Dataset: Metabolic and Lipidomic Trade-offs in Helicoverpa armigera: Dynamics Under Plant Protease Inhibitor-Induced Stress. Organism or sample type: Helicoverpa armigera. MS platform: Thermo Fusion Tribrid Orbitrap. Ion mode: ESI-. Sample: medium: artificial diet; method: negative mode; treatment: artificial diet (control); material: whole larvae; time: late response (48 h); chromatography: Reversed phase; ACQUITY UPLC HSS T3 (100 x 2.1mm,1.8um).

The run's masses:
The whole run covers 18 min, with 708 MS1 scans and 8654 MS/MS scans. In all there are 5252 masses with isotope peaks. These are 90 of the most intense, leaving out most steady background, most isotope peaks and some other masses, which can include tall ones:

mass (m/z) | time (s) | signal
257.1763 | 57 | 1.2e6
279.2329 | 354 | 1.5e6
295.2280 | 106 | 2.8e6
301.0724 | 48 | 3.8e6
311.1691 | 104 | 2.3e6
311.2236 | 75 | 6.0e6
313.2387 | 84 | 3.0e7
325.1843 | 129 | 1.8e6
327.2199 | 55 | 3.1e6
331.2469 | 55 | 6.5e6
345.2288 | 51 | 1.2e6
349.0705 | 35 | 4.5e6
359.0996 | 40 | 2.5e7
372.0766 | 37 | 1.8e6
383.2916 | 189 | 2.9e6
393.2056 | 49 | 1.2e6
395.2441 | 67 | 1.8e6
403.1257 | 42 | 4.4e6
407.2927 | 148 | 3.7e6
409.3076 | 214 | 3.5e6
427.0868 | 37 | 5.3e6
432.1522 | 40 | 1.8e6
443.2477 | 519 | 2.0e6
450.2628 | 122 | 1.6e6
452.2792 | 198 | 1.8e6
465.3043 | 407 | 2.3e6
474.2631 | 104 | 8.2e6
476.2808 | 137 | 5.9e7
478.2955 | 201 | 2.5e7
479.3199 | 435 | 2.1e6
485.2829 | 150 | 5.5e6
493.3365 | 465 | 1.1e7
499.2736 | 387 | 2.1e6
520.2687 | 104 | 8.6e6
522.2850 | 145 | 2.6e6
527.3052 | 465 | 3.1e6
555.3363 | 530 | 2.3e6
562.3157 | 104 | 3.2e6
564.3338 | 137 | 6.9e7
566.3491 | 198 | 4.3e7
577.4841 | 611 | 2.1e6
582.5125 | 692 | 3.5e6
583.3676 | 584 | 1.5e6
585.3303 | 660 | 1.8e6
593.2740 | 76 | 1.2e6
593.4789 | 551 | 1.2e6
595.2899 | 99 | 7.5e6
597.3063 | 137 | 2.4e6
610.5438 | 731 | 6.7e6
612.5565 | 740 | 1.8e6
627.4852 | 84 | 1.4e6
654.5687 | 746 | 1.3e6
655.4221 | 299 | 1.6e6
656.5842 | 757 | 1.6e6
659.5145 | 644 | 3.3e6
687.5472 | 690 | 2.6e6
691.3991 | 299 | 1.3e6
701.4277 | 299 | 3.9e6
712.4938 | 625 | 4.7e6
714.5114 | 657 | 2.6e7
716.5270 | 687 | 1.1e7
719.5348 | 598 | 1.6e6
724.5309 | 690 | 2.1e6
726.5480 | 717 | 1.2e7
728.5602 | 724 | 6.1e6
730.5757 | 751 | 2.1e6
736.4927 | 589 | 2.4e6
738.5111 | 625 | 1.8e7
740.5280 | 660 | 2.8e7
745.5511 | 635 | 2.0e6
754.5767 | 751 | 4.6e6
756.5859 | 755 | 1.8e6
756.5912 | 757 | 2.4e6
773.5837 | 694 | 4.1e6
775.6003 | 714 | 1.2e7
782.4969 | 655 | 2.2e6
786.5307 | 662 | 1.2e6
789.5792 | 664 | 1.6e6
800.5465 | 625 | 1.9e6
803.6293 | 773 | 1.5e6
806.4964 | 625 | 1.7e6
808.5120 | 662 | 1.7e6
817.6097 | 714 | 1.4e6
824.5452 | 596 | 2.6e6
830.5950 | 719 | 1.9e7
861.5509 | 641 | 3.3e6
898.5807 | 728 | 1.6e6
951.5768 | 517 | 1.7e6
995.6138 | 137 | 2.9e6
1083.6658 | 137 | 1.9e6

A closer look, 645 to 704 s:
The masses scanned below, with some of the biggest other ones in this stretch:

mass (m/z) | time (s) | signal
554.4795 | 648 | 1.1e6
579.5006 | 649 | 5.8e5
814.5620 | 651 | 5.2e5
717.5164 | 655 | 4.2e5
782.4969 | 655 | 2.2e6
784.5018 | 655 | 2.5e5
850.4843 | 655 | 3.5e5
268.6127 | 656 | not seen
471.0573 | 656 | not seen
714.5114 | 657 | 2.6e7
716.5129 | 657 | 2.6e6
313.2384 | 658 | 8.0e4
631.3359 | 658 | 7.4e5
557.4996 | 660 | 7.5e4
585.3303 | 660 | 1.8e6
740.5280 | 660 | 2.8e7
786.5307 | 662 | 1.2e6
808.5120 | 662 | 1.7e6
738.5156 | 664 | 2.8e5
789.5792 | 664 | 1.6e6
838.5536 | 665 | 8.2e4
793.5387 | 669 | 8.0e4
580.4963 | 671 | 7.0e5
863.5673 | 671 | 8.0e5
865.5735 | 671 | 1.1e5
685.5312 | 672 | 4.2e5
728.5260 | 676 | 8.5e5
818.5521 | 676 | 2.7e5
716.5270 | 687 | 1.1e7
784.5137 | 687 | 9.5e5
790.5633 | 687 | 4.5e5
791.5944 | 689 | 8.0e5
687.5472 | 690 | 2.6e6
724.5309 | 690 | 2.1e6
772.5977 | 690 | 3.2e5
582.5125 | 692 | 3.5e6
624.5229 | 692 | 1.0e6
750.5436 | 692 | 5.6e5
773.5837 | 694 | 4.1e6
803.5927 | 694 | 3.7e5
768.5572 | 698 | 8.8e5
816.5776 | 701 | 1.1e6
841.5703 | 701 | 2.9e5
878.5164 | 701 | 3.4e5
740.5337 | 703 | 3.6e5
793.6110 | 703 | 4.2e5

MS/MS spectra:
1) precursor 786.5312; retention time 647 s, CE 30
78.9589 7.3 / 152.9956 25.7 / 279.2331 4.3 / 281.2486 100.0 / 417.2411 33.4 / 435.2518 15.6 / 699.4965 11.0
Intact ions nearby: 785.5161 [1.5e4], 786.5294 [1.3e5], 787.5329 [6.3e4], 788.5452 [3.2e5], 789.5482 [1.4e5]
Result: PS 18:1_18:1, C42H78NO10P, [M-H]-; phosphatidylserine by its class-specific fragments. Double-bond positions are not determined.
Peak assignments: 78.9589 = O3P-; 152.9956 = C3H6O5P-; 279.2331 = C18H31O2-; 281.2486 = C18H33O2-; 435.2518 = C21H40O7P-; 699.4965 = C39H72O8P- loss of C3H5NO2

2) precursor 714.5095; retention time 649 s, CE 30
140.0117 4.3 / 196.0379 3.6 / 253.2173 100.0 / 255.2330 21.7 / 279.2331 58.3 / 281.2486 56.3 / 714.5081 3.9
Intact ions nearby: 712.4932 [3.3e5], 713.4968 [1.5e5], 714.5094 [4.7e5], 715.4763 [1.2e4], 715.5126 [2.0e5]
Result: Fragments are those of a phosphatidylethanolamine. Mass fits PE 34:2, C39H74NO8P, as [M-H]-. Only the total of carbons and double bonds is known.
Peak assignments: 140.0117 = C2H7NO4P-; 253.2173 = C16H29O2-; 255.2330 = C16H31O2-; 279.2331 = C18H31O2-; 281.2486 = C18H33O2-; 714.5081 = C39H73NO8P- (precursor)

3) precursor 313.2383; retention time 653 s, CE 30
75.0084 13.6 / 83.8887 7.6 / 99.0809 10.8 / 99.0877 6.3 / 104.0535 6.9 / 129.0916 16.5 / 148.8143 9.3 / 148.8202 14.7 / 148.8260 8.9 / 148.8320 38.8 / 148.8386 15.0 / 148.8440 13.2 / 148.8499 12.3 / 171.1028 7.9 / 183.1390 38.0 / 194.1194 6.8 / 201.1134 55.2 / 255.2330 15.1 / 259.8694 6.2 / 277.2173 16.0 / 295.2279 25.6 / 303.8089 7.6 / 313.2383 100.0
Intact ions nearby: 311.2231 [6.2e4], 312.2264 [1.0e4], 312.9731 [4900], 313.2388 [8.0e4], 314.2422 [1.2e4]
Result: Ion C18H33O4-, likely [M-H]- of C18H34O4; structure open. (p = 0.97). Class: Fatty Acyls.
Peak assignments: 75.0084 = C2H3O3-; 99.0809 = C6H11O-; 129.0916 = C7H13O2- loss of C11H20O2; 171.1028 = C9H15O3- loss of C9H18O; 183.1390 = C11H19O2- loss of C7H14O2; 201.1134 = C10H17O4- loss of C8H16; 255.2330 = C16H31O2- loss of C2H2O2; 277.2173 = C18H29O2- loss of 2 H2O; 295.2279 = C18H31O3- loss of H2O; 313.2383 = C18H33O4- (precursor)

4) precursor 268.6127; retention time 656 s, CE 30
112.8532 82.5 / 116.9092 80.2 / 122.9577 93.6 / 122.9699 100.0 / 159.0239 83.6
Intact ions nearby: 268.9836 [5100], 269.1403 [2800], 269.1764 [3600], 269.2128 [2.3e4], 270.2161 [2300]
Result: Likely inorganic or metal-containing ion. (p = 0.65)

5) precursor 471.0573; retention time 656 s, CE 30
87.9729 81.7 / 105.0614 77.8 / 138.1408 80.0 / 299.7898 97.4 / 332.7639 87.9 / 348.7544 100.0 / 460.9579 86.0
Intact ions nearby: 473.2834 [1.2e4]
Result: Likely inorganic or metal-containing ion. (p = 0.65)

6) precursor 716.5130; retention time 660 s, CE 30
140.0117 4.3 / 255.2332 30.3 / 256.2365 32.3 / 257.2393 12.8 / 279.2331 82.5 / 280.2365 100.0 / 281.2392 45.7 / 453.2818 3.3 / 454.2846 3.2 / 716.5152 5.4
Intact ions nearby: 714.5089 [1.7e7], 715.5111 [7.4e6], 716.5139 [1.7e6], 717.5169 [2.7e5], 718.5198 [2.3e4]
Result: Best ion formula, uncertain: C39H73NO8P-. The selected precursor is its M+2 isotope peak. (p = 0.57)

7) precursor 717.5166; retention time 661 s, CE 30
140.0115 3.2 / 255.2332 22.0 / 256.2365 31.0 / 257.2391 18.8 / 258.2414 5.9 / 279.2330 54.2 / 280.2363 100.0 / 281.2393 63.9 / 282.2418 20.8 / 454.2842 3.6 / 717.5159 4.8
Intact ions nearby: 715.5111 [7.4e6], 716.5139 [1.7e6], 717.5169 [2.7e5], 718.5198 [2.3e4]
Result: Best ion formula, uncertain: C38H74N2O8P-. This ion alone may not settle the call. (p = 0.50).
Peak assignments: 255.2332 = C16H31O2-; 279.2330 = C18H31O2-; 717.5159 = C38H74N2O8P- (precursor)

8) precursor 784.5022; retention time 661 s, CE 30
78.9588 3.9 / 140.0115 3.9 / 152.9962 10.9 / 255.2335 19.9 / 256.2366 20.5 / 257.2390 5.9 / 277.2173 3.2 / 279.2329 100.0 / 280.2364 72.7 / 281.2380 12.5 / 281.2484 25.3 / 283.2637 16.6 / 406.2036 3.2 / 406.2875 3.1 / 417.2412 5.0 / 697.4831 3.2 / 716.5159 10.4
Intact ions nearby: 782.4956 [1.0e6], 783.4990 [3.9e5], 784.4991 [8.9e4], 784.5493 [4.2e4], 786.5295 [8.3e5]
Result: A weak lead: PE O-38:6, C43H76NO7P, [M+Cl]-. This ion alone may not settle the call. (p = 0.64).
Peak assignments: 255.2335 = C16H31O2-; 279.2329 = C18H31O2-; 281.2484 = C18H33O2-; 283.2637 = C18H35O2-

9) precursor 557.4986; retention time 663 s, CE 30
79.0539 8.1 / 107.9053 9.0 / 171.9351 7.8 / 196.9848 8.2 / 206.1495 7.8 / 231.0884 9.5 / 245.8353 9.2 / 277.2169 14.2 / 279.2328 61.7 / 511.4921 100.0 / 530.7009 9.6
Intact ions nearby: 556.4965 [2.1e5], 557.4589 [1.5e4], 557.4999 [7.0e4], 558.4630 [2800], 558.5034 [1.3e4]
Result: The ion is C33H66NO5-. The selected precursor is its M+1 isotope peak.

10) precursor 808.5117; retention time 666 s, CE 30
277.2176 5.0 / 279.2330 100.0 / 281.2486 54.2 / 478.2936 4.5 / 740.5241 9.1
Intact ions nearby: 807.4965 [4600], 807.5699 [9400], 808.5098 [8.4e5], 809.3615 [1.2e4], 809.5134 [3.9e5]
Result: This mass peaks at the same time as that of scan 1, and together they fit one molecule, C42H78NO10P, as [M-H]- there and [M+Na-2H]- here. Without that clue: Likely the lipid PE 36:3 (C41H76NO8P, [M-H+HCOONa]-). This ion alone may not settle the call. (p = 0.87).
Peak assignments: 277.2176 = C18H29O2-; 279.2330 = C18H31O2-; 281.2486 = C18H33O2-

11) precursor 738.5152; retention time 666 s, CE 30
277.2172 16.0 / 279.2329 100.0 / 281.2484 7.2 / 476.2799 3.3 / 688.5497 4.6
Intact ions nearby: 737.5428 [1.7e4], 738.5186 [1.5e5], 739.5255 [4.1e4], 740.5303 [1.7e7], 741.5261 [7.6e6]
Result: Tentative formulas, best first: C41H72NO10- 0.44.

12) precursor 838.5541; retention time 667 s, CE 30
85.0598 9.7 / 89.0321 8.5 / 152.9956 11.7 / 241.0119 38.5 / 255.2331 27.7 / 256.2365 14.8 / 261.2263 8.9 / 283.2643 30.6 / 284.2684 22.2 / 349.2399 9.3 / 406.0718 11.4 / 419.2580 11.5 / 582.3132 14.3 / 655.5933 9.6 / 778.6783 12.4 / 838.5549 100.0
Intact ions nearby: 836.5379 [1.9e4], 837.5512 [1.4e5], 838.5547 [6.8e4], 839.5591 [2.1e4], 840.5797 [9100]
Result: A weak lead: PI 34:0, C43H83O13P, [M-H]-. The selected precursor is its M+1 isotope peak. (p = 0.52)

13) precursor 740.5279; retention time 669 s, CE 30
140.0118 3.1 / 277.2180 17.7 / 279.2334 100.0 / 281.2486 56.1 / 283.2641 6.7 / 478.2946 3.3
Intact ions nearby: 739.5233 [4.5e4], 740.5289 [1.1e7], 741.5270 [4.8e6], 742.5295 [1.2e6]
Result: Lipid: PE 18:1_18:2 (C41H76NO8P, [M-H]-). Double-bond positions are not determined.
Peak assignments: 277.2180 = C18H29O2-; 279.2334 = C18H31O2-; 281.2486 = C18H33O2-; 283.2641 = C18H35O2-

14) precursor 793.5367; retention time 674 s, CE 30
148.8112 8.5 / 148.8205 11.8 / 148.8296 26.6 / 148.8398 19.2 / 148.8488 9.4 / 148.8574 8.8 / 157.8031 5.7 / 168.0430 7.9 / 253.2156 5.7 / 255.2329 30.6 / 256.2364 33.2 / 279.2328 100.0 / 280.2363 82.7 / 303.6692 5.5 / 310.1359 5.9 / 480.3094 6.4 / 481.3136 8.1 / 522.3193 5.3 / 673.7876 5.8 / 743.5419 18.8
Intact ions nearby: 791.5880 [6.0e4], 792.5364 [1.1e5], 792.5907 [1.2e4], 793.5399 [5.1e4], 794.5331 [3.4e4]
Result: Best ion formula, uncertain: C42H80ClNO8P-. The selected precursor is its M+1 isotope peak.

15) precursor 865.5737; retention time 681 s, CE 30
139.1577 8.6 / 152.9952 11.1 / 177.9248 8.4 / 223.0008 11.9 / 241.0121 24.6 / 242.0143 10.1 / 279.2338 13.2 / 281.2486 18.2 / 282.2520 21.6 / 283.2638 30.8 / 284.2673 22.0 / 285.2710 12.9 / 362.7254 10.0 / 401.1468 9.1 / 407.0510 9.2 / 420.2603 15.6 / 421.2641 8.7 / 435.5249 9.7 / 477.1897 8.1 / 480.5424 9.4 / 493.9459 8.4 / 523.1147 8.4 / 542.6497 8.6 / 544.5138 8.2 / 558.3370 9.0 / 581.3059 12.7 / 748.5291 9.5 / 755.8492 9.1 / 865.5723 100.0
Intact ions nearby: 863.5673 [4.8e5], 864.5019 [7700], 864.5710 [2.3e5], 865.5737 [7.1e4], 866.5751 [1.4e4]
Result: Likely the lipid PI 36:1 (C45H85O13P, [M-H]-). The selected precursor is its M+2 isotope peak. (p = 0.88)

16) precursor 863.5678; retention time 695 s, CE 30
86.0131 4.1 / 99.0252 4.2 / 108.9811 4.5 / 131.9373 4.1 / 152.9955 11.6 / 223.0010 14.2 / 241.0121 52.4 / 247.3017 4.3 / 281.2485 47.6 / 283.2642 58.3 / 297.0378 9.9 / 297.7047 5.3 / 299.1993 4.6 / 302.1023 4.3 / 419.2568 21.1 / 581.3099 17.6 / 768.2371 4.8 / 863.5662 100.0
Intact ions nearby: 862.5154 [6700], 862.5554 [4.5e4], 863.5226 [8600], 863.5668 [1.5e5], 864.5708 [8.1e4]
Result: Fragments are those of a phosphatidylinositol. Mass fits PI 18:0_18:1, C45H85O13P, as [M-H]-. Chain lengths come from the fragments; sn-positions and double-bond positions are open.
Peak assignments: 152.9955 = C3H6O5P-; 223.0010 = C6H8O7P-; 241.0121 = C6H10O8P-; 281.2485 = C18H33O2-; 283.2642 = C18H35O2-; 297.0378 = C9H14O9P-; 299.1993 = C13H32O5P-; 581.3099 = C27H50O11P-; 863.5662 = C45H84O13P- (precursor)

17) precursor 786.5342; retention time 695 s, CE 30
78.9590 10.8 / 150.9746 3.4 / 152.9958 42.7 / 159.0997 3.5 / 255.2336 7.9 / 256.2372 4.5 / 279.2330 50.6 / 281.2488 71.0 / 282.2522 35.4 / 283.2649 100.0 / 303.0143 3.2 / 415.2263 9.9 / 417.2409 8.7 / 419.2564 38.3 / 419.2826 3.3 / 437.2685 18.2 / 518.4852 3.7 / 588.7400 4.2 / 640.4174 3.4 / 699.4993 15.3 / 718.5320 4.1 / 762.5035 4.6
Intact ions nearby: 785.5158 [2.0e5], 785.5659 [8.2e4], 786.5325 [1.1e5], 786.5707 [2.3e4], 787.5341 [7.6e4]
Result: This mass peaks at the same time as that of scan 13, and together they fit one molecule, C41H76NO8P, as [M-H]- there and [M+HCOO]- here. From this scan alone: Lipid: PS 36:2 (C42H78NO10P, [M-H]-). Only the total of carbons and double bonds is known.
Peak assignments: 78.9590 = O3P-; 152.9958 = C3H6O5P-; 255.2336 = C16H31O2-; 279.2330 = C18H31O2-; 281.2488 = C18H33O2-; 283.2649 = C18H35O2-; 437.2685 = C21H42O7P-; 699.4993 = C39H72O8P- loss of C3H5NO2

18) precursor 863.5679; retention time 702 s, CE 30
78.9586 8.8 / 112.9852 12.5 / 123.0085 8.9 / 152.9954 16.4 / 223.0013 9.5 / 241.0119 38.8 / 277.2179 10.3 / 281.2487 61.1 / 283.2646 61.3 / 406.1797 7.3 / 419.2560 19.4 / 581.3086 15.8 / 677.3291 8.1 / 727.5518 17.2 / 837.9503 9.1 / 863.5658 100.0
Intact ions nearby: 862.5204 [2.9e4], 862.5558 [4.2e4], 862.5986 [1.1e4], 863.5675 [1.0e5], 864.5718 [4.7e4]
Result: [M-H]- of PI 18:0_18:1, C45H85O13P (rule-based lipid annotation). Chain lengths come from the fragments; sn-positions and double-bond positions are open.
Peak assignments: 78.9586 = O3P-; 152.9954 = C3H6O5P-; 223.0013 = C6H8O7P-; 241.0119 = C6H10O8P-; 277.2179 = C18H29O2-; 281.2487 = C18H33O2-; 283.2646 = C18H35O2-; 406.1797 = C25H26O5-•; 419.2560 = C21H40O6P-; 581.3086 = C27H50O11P-; 727.5518 = C38H80O10P- loss of C7H4O3; 863.5658 = C45H84O13P- (precursor)

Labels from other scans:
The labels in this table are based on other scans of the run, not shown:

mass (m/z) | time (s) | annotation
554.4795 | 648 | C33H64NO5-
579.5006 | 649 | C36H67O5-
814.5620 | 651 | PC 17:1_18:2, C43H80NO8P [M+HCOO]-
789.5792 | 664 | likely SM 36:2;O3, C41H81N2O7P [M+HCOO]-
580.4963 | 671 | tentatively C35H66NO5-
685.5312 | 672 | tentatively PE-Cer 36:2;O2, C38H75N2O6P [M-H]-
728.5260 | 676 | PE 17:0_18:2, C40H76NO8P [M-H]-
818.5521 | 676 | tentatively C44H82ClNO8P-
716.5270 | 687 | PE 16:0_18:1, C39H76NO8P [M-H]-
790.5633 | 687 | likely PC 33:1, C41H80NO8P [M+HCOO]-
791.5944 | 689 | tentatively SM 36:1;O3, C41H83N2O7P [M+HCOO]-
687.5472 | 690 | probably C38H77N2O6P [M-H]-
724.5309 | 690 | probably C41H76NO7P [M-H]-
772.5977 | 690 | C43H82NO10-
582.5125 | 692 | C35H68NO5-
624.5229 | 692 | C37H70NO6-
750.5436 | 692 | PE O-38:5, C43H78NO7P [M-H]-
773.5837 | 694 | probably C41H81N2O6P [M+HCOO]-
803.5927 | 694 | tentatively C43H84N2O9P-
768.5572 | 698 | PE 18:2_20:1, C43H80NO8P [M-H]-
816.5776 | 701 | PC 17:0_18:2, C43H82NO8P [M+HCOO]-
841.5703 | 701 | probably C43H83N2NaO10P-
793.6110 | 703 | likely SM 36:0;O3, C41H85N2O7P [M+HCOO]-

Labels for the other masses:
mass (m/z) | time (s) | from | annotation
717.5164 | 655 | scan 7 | tentatively C38H74N2O8P-
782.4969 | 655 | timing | probably [M-H+HCOONa]- of the molecule that gives 714.5114 (PE 34:2)
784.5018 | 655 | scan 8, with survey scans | probably an isotope peak of 782.4969, and not the ion that its scan alone suggests
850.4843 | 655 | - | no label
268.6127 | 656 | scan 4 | probably an inorganic or metal-containing ion (not in the survey scan, so doubtful)
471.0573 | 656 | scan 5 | probably an inorganic or metal-containing ion (not in the survey scan, so doubtful)
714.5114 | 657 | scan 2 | PE 34:2, C39H74NO8P [M-H]-
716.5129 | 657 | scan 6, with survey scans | probably an isotope peak of 714.5114
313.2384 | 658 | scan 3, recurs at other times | probably C18H34O4 [M-H]- (perhaps background, or a peak's tail)
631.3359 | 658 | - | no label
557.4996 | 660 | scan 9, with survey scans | probably an isotope peak of 556.4962
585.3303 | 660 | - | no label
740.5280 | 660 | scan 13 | PE 18:1_18:2, C41H76NO8P [M-H]-
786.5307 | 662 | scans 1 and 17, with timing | PS 18:1_18:1, C42H78NO10P [M-H]-, though it may just be [M+HCOO]- of the molecule that gives 740.5280 (PE 18:1_18:2)
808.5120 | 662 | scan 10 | likely PE 36:3, C41H76NO8P [M-H+HCOONa]-
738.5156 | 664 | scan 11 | no label
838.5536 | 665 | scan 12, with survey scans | probably an isotope peak of 837.5503
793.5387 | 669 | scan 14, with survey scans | probably an isotope peak of 792.5356
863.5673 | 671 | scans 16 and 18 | PI 18:0_18:1, C45H85O13P [M-H]-
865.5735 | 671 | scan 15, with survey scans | probably an isotope peak of 863.5673
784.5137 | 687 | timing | probably [M-H+HCOONa]- of the molecule that gives 716.5270 (PE 16:0_18:1)
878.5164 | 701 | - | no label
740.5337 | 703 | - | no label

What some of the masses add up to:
- At 657 s, 2 masses probably come from one molecule, PE 34:2 (C39H74NO8P): 714.5114 [M-H]- and 782.4969 [M-H+HCOONa]-.
- At 687 s, 2 masses probably come from one molecule, PE 16:0_18:1 (C39H76NO8P): 716.5270 [M-H]- and 784.5137 [M-H+HCOONa]-.